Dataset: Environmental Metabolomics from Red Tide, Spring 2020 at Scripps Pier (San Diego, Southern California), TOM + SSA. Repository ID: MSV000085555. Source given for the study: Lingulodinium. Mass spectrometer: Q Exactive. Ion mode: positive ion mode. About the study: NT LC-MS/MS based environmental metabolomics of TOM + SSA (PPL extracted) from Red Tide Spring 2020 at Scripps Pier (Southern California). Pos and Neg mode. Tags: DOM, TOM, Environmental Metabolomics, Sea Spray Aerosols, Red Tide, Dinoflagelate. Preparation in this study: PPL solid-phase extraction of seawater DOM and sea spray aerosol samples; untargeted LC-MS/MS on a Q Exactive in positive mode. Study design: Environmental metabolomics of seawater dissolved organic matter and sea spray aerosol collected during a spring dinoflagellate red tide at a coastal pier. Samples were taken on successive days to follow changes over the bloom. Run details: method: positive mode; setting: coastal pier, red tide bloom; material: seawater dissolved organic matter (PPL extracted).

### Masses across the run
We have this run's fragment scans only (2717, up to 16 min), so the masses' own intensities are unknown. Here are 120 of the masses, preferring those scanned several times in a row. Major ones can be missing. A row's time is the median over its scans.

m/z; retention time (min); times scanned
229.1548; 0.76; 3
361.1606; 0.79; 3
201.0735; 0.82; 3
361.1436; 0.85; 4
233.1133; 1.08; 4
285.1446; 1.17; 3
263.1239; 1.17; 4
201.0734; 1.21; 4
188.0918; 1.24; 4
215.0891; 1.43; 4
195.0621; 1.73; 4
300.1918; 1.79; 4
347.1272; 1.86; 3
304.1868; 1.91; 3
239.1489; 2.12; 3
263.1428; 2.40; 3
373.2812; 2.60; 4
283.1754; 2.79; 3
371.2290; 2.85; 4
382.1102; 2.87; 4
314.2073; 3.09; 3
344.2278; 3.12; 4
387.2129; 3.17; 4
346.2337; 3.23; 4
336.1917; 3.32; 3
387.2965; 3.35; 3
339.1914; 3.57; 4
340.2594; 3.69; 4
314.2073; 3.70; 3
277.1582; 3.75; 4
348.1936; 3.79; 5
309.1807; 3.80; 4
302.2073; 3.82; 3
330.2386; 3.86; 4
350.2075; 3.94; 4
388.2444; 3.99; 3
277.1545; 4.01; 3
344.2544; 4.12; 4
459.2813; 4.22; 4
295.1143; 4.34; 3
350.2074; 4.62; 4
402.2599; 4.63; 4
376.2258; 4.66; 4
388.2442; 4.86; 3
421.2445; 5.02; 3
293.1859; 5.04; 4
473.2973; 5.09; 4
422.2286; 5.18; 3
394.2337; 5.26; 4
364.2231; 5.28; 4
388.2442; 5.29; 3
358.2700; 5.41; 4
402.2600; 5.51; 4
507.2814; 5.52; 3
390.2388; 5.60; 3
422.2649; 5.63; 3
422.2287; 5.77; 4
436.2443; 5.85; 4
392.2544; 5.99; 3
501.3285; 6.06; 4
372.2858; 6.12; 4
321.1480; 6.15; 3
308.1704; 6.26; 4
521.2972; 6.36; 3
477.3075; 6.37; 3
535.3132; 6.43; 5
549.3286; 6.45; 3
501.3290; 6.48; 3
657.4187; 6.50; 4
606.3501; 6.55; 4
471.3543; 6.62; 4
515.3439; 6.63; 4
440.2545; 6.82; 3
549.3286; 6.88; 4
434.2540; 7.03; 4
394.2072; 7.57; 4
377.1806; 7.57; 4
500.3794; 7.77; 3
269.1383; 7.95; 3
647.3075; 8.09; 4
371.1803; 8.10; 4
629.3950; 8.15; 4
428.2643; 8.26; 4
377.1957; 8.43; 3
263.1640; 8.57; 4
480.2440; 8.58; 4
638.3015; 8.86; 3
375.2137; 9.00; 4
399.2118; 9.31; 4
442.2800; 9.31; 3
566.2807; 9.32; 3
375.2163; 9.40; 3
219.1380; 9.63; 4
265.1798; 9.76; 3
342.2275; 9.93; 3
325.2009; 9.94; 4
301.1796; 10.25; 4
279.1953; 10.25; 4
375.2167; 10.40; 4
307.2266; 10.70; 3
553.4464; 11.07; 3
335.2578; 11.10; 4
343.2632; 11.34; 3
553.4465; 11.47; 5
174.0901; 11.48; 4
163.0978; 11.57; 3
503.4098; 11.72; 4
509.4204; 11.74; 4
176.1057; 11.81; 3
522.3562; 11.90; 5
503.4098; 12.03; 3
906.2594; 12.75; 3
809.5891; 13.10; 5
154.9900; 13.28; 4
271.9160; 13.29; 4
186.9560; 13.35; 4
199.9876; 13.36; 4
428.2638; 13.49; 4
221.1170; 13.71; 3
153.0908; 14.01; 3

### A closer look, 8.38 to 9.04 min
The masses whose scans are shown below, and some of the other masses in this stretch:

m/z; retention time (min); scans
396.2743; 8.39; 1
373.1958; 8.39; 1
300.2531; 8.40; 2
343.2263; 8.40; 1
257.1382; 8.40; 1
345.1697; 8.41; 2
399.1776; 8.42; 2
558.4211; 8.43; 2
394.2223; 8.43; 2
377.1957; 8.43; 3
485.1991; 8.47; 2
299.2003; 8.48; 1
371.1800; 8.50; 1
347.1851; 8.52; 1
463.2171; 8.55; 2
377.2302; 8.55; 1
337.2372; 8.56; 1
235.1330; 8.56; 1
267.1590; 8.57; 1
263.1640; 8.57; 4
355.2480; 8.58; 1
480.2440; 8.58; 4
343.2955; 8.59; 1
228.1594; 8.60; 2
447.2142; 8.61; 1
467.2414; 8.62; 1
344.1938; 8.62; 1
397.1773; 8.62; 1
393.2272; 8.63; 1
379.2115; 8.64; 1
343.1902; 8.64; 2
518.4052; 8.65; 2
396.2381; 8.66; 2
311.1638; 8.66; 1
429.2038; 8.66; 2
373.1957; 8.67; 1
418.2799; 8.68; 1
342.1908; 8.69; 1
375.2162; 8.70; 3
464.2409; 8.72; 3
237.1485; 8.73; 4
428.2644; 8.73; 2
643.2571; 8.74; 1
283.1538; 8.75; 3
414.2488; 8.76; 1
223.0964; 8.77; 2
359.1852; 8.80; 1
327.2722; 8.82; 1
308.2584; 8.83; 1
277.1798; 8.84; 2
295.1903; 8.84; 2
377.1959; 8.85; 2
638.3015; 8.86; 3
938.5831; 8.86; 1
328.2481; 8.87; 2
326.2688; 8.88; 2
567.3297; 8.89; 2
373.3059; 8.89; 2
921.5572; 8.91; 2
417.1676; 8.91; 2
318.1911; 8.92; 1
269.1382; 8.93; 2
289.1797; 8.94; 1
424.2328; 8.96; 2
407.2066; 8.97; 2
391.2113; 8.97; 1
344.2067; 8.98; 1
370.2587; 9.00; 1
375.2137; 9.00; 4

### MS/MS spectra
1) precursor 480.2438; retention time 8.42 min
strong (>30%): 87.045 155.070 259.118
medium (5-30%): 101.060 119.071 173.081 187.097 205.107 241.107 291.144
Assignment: Likely formula C21H34O11 ([M+NH4]+, ion C21H38NO11+). Estimated probability 0.99. Class: Carboxylic acids and derivatives.
Possible structures for C21H34O11 [M+NH4]+ (probability):
COC(=O)CC(C)OC(=O)CC(C)OC(=O)CC(C)OC(=O)CC(C)OC(=O)CC(C)O (in silico) (0.18)
none of these (0.82)
Peak formulas, by exact mass:
m/z 87.045 C4H7O2+
m/z 101.060 C5H9O2+
m/z 119.071 C5H11O3+
m/z 155.070 C8H11O3+
m/z 173.081 C8H13O4+
m/z 187.097 C9H15O4+
m/z 205.107 C9H17O5+
m/z 241.107 C12H17O5+
m/z 259.118 C12H19O6+
m/z 291.144 C13H23O7+

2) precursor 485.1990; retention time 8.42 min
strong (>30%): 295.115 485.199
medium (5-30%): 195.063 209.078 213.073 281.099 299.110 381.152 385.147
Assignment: Likely formula C21H34O11 ([M+Na]+, ion C21H34NaO11+). Estimated probability 1.00. Class: Carboxylic acids and derivatives.
Possible structures for C21H34O11 [M+Na]+ (probability):
COC(=O)CC(C)OC(=O)CC(C)OC(=O)CC(C)OC(=O)CC(C)OC(=O)CC(C)O (in silico) (0.23)
none of these (0.77)
Peak formulas, by exact mass:
m/z 195.063 C8H12NaO4+
m/z 209.078 C9H14NaO4+
m/z 213.073 C8H14NaO5+
m/z 281.099 C12H18NaO6+
m/z 295.115 C13H20NaO6+
m/z 299.110 C12H20NaO7+
m/z 381.152 C17H26NaO8+
m/z 385.147 C16H26NaO9+
m/z 485.199 C21H34NaO11+ precursor

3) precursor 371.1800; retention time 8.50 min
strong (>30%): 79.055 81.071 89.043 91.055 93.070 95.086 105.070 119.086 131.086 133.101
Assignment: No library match. Formula: undetermined. Fragments with one fitting formula: 133.101 C10H13+, 131.086 C10H11+, 119.086 C9H11+, 105.070 C8H9+, 95.086 C7H11+, 93.070 C7H9+, 91.055 C7H7+, 81.071 C6H9+. Possible markers: 91.055 (benzyl or tropylium).

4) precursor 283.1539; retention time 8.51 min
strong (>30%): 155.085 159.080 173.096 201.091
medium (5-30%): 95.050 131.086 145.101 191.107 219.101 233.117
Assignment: Likely formula C15H22O5 ([M+H]+, ion C15H23O5+). Estimated probability 0.89.
Peak formulas, by exact mass:
m/z 95.050 C6H7O+
m/z 131.086 C10H11+
m/z 145.101 C11H13+
m/z 155.085 C12H11+
m/z 173.096 C12H13O+
m/z 191.107 C12H15O2+
m/z 201.091 C13H13O2+
m/z 219.101 C13H15O3+
m/z 233.117 C14H17O3+

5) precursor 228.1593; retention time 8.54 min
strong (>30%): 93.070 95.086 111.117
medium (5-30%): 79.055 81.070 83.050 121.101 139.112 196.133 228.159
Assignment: Composition C12H22NO3+; not identified further. Estimated probability 1.00.
Peak formulas, by exact mass:
m/z 79.055 C6H7+
m/z 81.070 C6H9+
m/z 83.050 C5H7O+
m/z 93.070 C7H9+
m/z 95.086 C7H11+
m/z 111.117 C8H15+
m/z 121.101 C9H13+
m/z 139.112 C9H15O+
m/z 196.133 C11H18NO2+
m/z 228.159 C12H22NO3+ precursor

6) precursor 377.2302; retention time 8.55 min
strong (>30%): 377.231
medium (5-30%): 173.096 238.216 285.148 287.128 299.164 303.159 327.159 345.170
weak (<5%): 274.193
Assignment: Composition C20H34NaO5+; not identified further. Another ion of the same compound would help confirm this.

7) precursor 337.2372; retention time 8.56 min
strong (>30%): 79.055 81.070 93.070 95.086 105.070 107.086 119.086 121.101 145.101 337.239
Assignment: Composition C20H33O4+; not identified further. Estimated probability 1.00.
Peak formulas, by exact mass:
m/z 79.055 C6H7+
m/z 81.070 C6H9+
m/z 93.070 C7H9+
m/z 95.086 C7H11+
m/z 105.070 C8H9+
m/z 107.086 C8H11+
m/z 119.086 C9H11+
m/z 121.101 C9H13+
m/z 145.101 C11H13+
m/z 337.239 C20H33O4+ precursor

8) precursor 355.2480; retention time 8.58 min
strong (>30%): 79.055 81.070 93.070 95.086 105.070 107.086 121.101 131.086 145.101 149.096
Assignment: Likely formula C20H34O5 ([M+H]+, ion C20H35O5+). Estimated probability 0.95.
Peak formulas, by exact mass:
m/z 79.055 C6H7+
m/z 81.070 C6H9+
m/z 93.070 C7H9+
m/z 95.086 C7H11+
m/z 105.070 C8H9+
m/z 107.086 C8H11+
m/z 121.101 C9H13+
m/z 131.086 C10H11+
m/z 145.101 C11H13+
m/z 149.096 C10H13O+

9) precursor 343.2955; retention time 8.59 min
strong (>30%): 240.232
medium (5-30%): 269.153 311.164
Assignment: Composition C19H39N2O3+; not identified further. Estimated probability 1.00. Class: Carboxylic acids and derivatives.
Peak formulas, by exact mass:
m/z 240.232 C15H30NO+

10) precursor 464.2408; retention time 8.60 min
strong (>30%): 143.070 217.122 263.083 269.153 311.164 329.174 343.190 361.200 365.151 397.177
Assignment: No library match. Formula: undetermined. Fragments with one fitting formula: 143.070 C7H11O3+.

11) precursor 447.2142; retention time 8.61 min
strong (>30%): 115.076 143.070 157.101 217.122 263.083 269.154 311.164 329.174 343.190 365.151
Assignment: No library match. Tentative formulas, best first: C21H36O8P+ 0.76; C26H32NaO5+ 0.08. Under C21H36O8P+: assigned product ions: 365.151 C19H26O5P+, 343.190 C21H27O4+, 329.174 C20H25O4+, 311.164 C20H23O3+, 269.154 C18H21O2+, 217.122 C14H17O2+, 157.101 C12H13+, 143.070 C7H11O3+, 115.076 C6H11O2+.

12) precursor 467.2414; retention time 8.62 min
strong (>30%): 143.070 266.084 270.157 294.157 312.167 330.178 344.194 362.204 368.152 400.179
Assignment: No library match. Formula: undetermined. Fragments with one fitting formula: 143.070 C7H11O3+.

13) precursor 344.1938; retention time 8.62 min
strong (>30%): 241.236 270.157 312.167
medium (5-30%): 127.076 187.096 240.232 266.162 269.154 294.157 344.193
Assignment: Best ion formula, uncertain: C21H27O4+. What was isolated is the M+1 isotope of that ion.

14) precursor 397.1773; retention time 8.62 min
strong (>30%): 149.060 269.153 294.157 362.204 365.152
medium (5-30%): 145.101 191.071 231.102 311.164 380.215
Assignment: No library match. Formula: undetermined. Mass differences fit CH4O to 365.152. Fragments with one fitting formula: 145.101 C11H13+.

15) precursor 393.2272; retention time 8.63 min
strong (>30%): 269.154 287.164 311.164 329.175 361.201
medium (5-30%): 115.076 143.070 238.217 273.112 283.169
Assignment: Likely formula C22H32O6 ([M+H]+, ion C22H33O6+). Estimated probability 0.80.
Peak formulas, by exact mass:
m/z 115.076 C6H11O2+
m/z 143.070 C7H11O3+
m/z 283.169 C19H23O2+
m/z 287.164 C18H23O3+
m/z 311.164 C20H23O3+
m/z 329.175 C20H25O4+
m/z 361.201 C21H29O5+

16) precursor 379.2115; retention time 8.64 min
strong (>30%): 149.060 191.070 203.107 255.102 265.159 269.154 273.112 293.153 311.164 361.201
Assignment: Likely formula C21H30O6 ([M+H]+, ion C21H31O6+). Estimated probability 0.87.
Peak formulas, by exact mass:
m/z 149.060 C9H9O2+
m/z 191.070 C11H11O3+
m/z 203.107 C13H15O2+
m/z 265.159 C19H21O+
m/z 269.154 C18H21O2+
m/z 293.153 C20H21O2+
m/z 311.164 C20H23O3+
m/z 361.201 C21H29O5+

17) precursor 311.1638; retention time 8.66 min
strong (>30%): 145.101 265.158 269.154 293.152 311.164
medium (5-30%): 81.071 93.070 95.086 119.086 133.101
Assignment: Composition C20H23O3+; not identified further. Estimated probability 1.00.
Peak formulas, by exact mass:
m/z 81.071 C6H9+
m/z 93.070 C7H9+
m/z 95.086 C7H11+
m/z 119.086 C9H11+
m/z 133.101 C10H13+
m/z 145.101 C11H13+
m/z 265.158 C19H21O+
m/z 269.154 C18H21O2+
m/z 311.164 C20H23O3+ precursor

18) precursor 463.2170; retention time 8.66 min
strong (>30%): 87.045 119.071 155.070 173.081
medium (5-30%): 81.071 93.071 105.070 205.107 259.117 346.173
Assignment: This mass peaks at the same time as that of scan 1, and together they fit one molecule, C21H34O11, as [M+NH4]+ there and [M+H]+ here. The ion is then C21H35O11+.
Peak formulas, by exact mass:
m/z 81.071 C6H9+
m/z 87.045 C4H7O2+
m/z 93.071 C7H9+
m/z 105.070 C8H9+
m/z 119.071 C5H11O3+
m/z 155.070 C8H11O3+
m/z 173.081 C8H13O4+
m/z 205.107 C9H17O5+
m/z 259.117 C12H19O6+

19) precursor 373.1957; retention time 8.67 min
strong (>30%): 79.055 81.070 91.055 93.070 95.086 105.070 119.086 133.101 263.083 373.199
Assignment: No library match. Formula: undetermined. Fragments with one fitting formula: 133.101 C10H13+, 119.086 C9H11+, 105.070 C8H9+, 95.086 C7H11+, 93.070 C7H9+, 91.055 C7H7+, 81.070 C6H9+, 79.055 C6H7+. Possible markers: 91.055 (benzyl or tropylium).

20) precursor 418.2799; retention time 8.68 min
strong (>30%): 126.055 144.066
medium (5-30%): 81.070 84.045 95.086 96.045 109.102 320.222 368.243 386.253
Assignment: Likely formula C21H39NO7 ([M+H]+, ion C21H40NO7+). Estimated probability 0.88.
Peak formulas, by exact mass:
m/z 81.070 C6H9+
m/z 84.045 C4H6NO+
m/z 95.086 C7H11+
m/z 96.045 C5H6NO+
m/z 109.102 C8H13+
m/z 126.055 C6H8NO2+
m/z 144.066 C6H10NO3+
m/z 320.222 C19H30NO3+
m/z 368.243 C20H34NO5+
m/z 386.253 C20H36NO6+

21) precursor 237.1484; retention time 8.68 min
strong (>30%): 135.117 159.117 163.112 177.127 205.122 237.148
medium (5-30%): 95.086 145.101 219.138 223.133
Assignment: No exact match. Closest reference: Methyl jasmonate, CCC=CCC1C(=O)CCC1CC(=O)OC ([M+H]+ 225.1485), shifted by +12.0000 (+C). (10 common, 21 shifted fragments) Ion C14H21O3+, neutral C14H20O3. The link is tentative.
Peak formulas, by exact mass:
m/z 95.086 C7H11+
m/z 135.117 C10H15+
m/z 145.101 C11H13+
m/z 159.117 C12H15+
m/z 163.112 C11H15O+
m/z 177.127 C12H17O+
m/z 205.122 C13H17O2+
m/z 219.138 C14H19O2+
m/z 237.148 C14H21O3+ precursor

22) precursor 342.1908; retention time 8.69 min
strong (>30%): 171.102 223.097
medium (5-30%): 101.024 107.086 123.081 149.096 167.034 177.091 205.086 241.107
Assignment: Likely formula C17H24O6 ([M+NH4]+, ion C17H28NO6+). Estimated probability 0.90.
Peak formulas, by exact mass:
m/z 101.024 C4H5O3+
m/z 107.086 C8H11+
m/z 123.081 C8H11O+
m/z 149.096 C10H13O+
m/z 167.034 C8H7O4+
m/z 171.102 C9H15O3+
m/z 177.091 C11H13O2+
m/z 223.097 C12H15O4+
m/z 241.107 C12H17O5+

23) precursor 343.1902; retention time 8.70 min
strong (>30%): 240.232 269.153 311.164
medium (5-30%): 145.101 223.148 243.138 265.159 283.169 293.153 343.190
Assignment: Composition C21H27O4+; not identified further. Estimated probability 1.00.
Peak formulas, by exact mass:
m/z 145.101 C11H13+
m/z 223.148 C17H19+
m/z 243.138 C16H19O2+
m/z 265.159 C19H21O+
m/z 269.153 C18H21O2+
m/z 283.169 C19H23O2+
m/z 293.153 C20H21O2+
m/z 311.164 C20H23O3+
m/z 343.190 C21H27O4+ precursor

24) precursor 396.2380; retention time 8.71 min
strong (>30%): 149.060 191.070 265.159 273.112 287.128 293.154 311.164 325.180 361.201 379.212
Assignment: Comes out with scan 16, and the two masses fit one molecule, C21H30O6, as [M+H]+ there and [M+NH4]+ here. The ion is then C21H34NO6+.
Peak formulas, by exact mass:
m/z 149.060 C9H9O2+
m/z 191.070 C11H11O3+
m/z 265.159 C19H21O+
m/z 293.154 C20H21O2+
m/z 311.164 C20H23O3+
m/z 325.180 C21H25O3+
m/z 361.201 C21H29O5+
m/z 379.212 C21H31O6+

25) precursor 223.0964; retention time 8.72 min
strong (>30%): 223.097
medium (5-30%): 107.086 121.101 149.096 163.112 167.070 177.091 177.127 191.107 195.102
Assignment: Composition C12H15O4+; not identified further. Estimated probability 1.00.
Peak formulas, by exact mass:
m/z 107.086 C8H11+
m/z 121.101 C9H13+
m/z 149.096 C10H13O+
m/z 167.070 C9H11O3+
m/z 177.091 C11H13O2+
m/z 195.102 C11H15O3+
m/z 223.097 C12H15O4+ precursor

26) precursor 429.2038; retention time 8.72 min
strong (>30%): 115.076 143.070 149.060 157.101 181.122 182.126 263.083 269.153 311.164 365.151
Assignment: Likely calcium adduct ion: CaC16H38N2O6Cl+. Estimated probability 0.68.

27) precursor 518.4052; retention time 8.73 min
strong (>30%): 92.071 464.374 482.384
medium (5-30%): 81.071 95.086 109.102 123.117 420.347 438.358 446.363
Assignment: Likely formula C28H55NO7 ([M+H]+, ion C28H56NO7+). Estimated probability 0.98.
Peak formulas, by exact mass:
m/z 81.071 C6H9+
m/z 92.071 C3H10NO2+
m/z 95.086 C7H11+
m/z 109.102 C8H13+
m/z 123.117 C9H15+
m/z 420.347 C26H46NO3+
m/z 438.358 C26H48NO4+
m/z 446.363 C28H48NO3+
m/z 464.374 C28H50NO4+
m/z 482.384 C28H52NO5+

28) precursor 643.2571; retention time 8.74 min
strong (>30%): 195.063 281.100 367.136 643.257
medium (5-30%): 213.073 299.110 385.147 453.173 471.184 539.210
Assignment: Tentatively CC(O)CC(=O)OC(C)CC(=O)OC(C)CC(=O)OC(C)CC(=O)OC(C)CC(=O)OC(C)CC(=O)OC(C)CC(=O)O (C28H44O15, [M+Na]+). Estimated probability 0.53. Class: Carboxylic acids and derivatives.
Possible structures for C28H44O15 [M+Na]+ (probability):
CC(O)CC(=O)OC(C)CC(=O)OC(C)CC(=O)OC(C)CC(=O)OC(C)CC(=O)OC(C)CC(=O)OC(C)CC(=O)O (0.53)
none of these (0.47)
Peak formulas, by exact mass:
m/z 195.063 C8H12NaO4+
m/z 213.073 C8H14NaO5+
m/z 281.100 C12H18NaO6+
m/z 299.110 C12H20NaO7+
m/z 367.136 C16H24NaO8+
m/z 385.147 C16H26NaO9+
m/z 453.173 C20H30NaO10+
m/z 471.184 C20H32NaO11+
m/z 539.210 C24H36NaO12+
m/z 643.257 C28H44NaO15+ precursor

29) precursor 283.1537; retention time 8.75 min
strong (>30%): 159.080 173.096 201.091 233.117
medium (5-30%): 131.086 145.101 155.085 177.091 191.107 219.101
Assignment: Likely formula C15H22O5 ([M+H]+, ion C15H23O5+). Estimated probability 0.89.
Peak formulas, by exact mass:
m/z 131.086 C10H11+
m/z 145.101 C11H13+
m/z 155.085 C12H11+
m/z 173.096 C12H13O+
m/z 177.091 C11H13O2+
m/z 191.107 C12H15O2+
m/z 201.091 C13H13O2+
m/z 219.101 C13H15O3+
m/z 233.117 C14H17O3+

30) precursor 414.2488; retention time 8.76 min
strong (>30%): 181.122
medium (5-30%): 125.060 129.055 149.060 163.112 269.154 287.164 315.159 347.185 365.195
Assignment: Likely formula C21H32O7 ([M+NH4]+, ion C21H36NO7+). Estimated probability 0.94.
Peak formulas, by exact mass:
m/z 125.060 C7H9O2+
m/z 129.055 C6H9O3+
m/z 149.060 C9H9O2+
m/z 163.112 C11H15O+
m/z 181.122 C11H17O2+
m/z 269.154 C18H21O2+
m/z 287.164 C18H23O3+
m/z 315.159 C19H23O4+
m/z 347.185 C20H27O5+
m/z 365.195 C20H29O6+

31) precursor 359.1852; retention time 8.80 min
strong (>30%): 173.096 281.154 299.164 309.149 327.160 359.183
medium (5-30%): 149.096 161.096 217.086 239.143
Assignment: Composition C21H27O5+; not identified further. Estimated probability 1.00.
Peak formulas, by exact mass:
m/z 149.096 C10H13O+
m/z 161.096 C11H13O+
m/z 173.096 C12H13O+
m/z 217.086 C13H13O3+
m/z 239.143 C17H19O+
m/z 281.154 C19H21O2+
m/z 299.164 C19H23O3+
m/z 309.149 C20H21O3+
m/z 327.160 C20H23O4+
m/z 359.183 C21H27O5+ precursor

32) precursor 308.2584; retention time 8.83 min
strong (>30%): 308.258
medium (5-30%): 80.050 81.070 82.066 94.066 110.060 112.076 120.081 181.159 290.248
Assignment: Composition C19H34NO2+; not identified further. Estimated probability 0.96.
Peak formulas, by exact mass:
m/z 80.050 C5H6N+
m/z 81.070 C6H9+
m/z 82.066 C5H8N+
m/z 94.066 C6H8N+
m/z 110.060 C6H8NO+
m/z 112.076 C6H10NO+
m/z 181.159 C12H21O+
m/z 290.248 C19H32NO+
m/z 308.258 C19H34NO2+ precursor

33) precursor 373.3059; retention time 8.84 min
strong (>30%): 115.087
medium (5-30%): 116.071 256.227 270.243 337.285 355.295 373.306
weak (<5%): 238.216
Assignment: Likely formula C20H40N2O4 ([M+H]+, ion C20H41N2O4+). Estimated probability 0.97. Class: Carboxylic acids and derivatives.
Peak formulas, by exact mass:
m/z 115.087 C5H11N2O+
m/z 116.071 C5H10NO2+
m/z 238.216 C15H28NO+
m/z 256.227 C15H30NO2+
m/z 270.243 C16H32NO2+
m/z 337.285 C20H37N2O2+
m/z 355.295 C20H39N2O3+
m/z 373.306 C20H41N2O4+ precursor

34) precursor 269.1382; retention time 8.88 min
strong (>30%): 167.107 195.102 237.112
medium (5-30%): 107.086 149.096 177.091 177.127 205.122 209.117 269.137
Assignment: Composition C14H21O5+; not identified further. Estimated probability 1.00.
Peak formulas, by exact mass:
m/z 107.086 C8H11+
m/z 149.096 C10H13O+
m/z 167.107 C10H15O2+
m/z 177.091 C11H13O2+
m/z 177.127 C12H17O+
m/z 195.102 C11H15O3+
m/z 205.122 C13H17O2+
m/z 209.117 C12H17O3+
m/z 237.112 C13H17O4+
m/z 269.137 C14H21O5+ precursor

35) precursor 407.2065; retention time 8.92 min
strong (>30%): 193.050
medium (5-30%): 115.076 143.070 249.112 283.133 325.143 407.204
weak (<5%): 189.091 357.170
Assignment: Likely formula C22H30O7 ([M+H]+, ion C22H31O7+). Estimated probability 0.92.
Peak formulas, by exact mass:
m/z 115.076 C6H11O2+
m/z 143.070 C7H11O3+
m/z 189.091 C12H13O2+
m/z 193.050 C10H9O4+
m/z 249.112 C14H17O4+
m/z 325.143 C20H21O4+
m/z 357.170 C21H25O5+
m/z 407.204 C22H31O7+ precursor

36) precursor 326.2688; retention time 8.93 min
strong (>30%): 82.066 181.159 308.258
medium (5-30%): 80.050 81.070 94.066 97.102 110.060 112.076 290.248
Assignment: Composition C19H36NO3+; not identified further. Estimated probability 0.99.
Peak formulas, by exact mass:
m/z 80.050 C5H6N+
m/z 81.070 C6H9+
m/z 82.066 C5H8N+
m/z 94.066 C6H8N+
m/z 97.102 C7H13+
m/z 110.060 C6H8NO+
m/z 112.076 C6H10NO+
m/z 181.159 C12H21O+
m/z 290.248 C19H32NO+
m/z 308.258 C19H34NO2+

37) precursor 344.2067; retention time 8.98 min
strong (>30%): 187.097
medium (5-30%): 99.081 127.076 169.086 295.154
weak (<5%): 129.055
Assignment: Likely formula C17H26O6 ([M+NH4]+, ion C17H30NO6+). Estimated probability 0.99.
Peak formulas, by exact mass:
m/z 99.081 C6H11O+
m/z 127.076 C7H11O2+
m/z 129.055 C6H9O3+
m/z 169.086 C9H13O3+
m/z 187.097 C9H15O4+
m/z 295.154 C16H23O5+

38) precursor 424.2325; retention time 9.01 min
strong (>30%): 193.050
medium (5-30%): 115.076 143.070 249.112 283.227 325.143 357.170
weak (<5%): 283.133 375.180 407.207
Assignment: Elutes with scan 35, and together they fit one molecule, C22H30O7, as [M+H]+ there and [M+NH4]+ here. The ion is then C22H34NO7+.
Peak formulas, by exact mass:
m/z 115.076 C6H11O2+
m/z 143.070 C7H11O3+
m/z 193.050 C10H9O4+
m/z 249.112 C14H17O4+
m/z 283.227 C17H31O3+
m/z 325.143 C20H21O4+
m/z 357.170 C21H25O5+
m/z 375.180 C21H27O6+
m/z 407.207 C22H31O7+

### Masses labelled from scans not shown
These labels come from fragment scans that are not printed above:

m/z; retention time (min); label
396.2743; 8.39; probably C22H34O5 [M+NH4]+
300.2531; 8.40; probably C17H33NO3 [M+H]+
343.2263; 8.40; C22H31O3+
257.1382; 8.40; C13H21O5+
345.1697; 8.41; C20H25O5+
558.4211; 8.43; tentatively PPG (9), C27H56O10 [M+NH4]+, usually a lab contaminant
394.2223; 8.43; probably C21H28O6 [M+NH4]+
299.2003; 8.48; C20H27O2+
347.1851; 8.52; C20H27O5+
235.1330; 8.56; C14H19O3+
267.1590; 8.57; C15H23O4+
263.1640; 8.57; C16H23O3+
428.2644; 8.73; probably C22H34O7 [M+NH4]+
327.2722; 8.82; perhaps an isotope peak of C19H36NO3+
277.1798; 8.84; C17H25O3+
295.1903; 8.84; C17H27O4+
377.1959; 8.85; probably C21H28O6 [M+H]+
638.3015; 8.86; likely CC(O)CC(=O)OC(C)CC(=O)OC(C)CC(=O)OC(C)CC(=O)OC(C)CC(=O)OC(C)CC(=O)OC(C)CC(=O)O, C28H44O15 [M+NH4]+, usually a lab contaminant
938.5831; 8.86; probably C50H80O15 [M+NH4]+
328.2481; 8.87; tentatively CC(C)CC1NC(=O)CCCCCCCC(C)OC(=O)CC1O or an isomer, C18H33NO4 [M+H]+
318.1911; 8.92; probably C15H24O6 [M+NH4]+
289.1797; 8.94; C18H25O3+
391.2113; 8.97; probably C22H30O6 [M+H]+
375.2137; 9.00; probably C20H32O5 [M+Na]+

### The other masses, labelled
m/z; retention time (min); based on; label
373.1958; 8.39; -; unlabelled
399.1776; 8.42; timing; probably [M+Na]+ of the molecule that gives 394.2223 (C21H28O6)
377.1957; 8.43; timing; probably [M+H]+ of the molecule that gives 394.2223 (C21H28O6)
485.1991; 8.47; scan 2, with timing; probably [M+Na]+ of the molecule that gives 463.2171 (C21H34O11)
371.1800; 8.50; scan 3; unlabelled
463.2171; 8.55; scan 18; probably C21H34O11 [M+H]+
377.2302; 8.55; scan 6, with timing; probably [M+Na]+ of the molecule that gives 355.2480 (C20H34O5)
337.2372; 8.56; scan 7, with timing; probably [M+H-H2O]+ of the molecule that gives 355.2480 (C20H34O5)
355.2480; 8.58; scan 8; probably C20H34O5 [M+H]+
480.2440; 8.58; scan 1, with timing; probably [M+NH4]+ of the molecule that gives 463.2171 (C21H34O11)
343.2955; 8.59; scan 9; C19H39N2O3+
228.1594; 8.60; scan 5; C12H22NO3+
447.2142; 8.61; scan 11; unlabelled
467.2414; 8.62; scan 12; unlabelled
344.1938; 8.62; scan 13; perhaps an isotope peak of C21H27O4+
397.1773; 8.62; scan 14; unlabelled
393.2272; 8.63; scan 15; probably C22H32O6 [M+H]+
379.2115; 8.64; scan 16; probably C21H30O6 [M+H]+
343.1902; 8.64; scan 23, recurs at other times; C21H27O4+ (perhaps background, or a peak's tail)
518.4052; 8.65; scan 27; probably C28H55NO7 [M+H]+
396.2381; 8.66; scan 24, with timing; probably [M+NH4]+ of the molecule that gives 379.2115 (C21H30O6)
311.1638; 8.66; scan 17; C20H23O3+
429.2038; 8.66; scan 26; probably a calcium adduct ion
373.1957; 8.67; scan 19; unlabelled
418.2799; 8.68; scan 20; probably C21H39NO7 [M+H]+
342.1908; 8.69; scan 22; probably C17H24O6 [M+NH4]+
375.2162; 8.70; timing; probably [M+H-H2O]+ of the molecule that gives 393.2272 (C22H32O6)
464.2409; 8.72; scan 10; unlabelled
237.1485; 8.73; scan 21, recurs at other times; probably C14H20O3 [M+H]+ (perhaps background, or a peak's tail)
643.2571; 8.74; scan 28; tentatively CC(O)CC(=O)OC(C)CC(=O)OC(C)CC(=O)OC(C)CC(=O)OC(C)CC(=O)OC(C)CC(=O)OC(C)CC(=O)O, C28H44O15 [M+Na]+, usually a lab contaminant
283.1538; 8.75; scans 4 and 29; probably C15H22O5 [M+H]+
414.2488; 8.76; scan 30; probably C21H32O7 [M+NH4]+
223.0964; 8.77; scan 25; C12H15O4+
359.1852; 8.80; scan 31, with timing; probably [M+H-H2O]+ of the molecule that gives 377.1959 (C21H28O6)
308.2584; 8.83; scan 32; C19H34NO2+
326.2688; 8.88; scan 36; C19H36NO3+
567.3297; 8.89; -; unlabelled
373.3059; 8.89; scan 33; probably C20H40N2O4 [M+H]+
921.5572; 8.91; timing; probably [M+H]+ of the molecule that gives 938.5831 (C50H80O15)
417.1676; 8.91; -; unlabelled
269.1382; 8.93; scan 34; C14H21O5+
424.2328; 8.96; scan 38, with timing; probably [M+NH4]+ of the molecule that gives 407.2066 (C22H30O7)
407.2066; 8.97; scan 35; probably C22H30O7 [M+H]+
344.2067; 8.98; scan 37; probably C17H26O6 [M+NH4]+
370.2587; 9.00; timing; probably [M+NH4]+ of the molecule that gives 375.2137 (C20H32O5)

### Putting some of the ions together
- At 8.43 min, 3 masses probably come from one molecule, C21H28O6: 394.2223 [M+NH4]+, 377.1957 [M+H]+ and 399.1776 [M+Na]+.
- At 8.55 min, 3 masses probably come from one molecule, C21H34O11: 463.2171 [M+H]+, 485.1991 [M+Na]+ and 480.2440 [M+NH4]+.
- At 8.58 min, 3 masses probably come from one molecule, C20H34O5: 355.2480 [M+H]+, 377.2302 [M+Na]+ and 337.2372 [M+H-H2O]+.
- At 8.63 min, 2 masses probably come from one molecule, C22H32O6: 393.2272 [M+H]+ and 375.2162 [M+H-H2O]+.
- At 8.64 min, 2 masses probably come from one molecule, C21H30O6: 379.2115 [M+H]+ and 396.2381 [M+NH4]+.
- At 8.85 min, 2 masses probably come from one molecule, C21H28O6: 377.1959 [M+H]+ and 359.1852 [M+H-H2O]+.
- At 8.86 min, 2 masses probably come from one molecule, C50H80O15: 938.5831 [M+NH4]+ and 921.5572 [M+H]+.
- At 8.97 min, 2 masses probably come from one molecule, C22H30O7: 407.2066 [M+H]+ and 424.2328 [M+NH4]+.
- At 9.00 min, 2 masses probably come from one molecule, C20H32O5: 375.2137 [M+Na]+ and 370.2587 [M+NH4]+.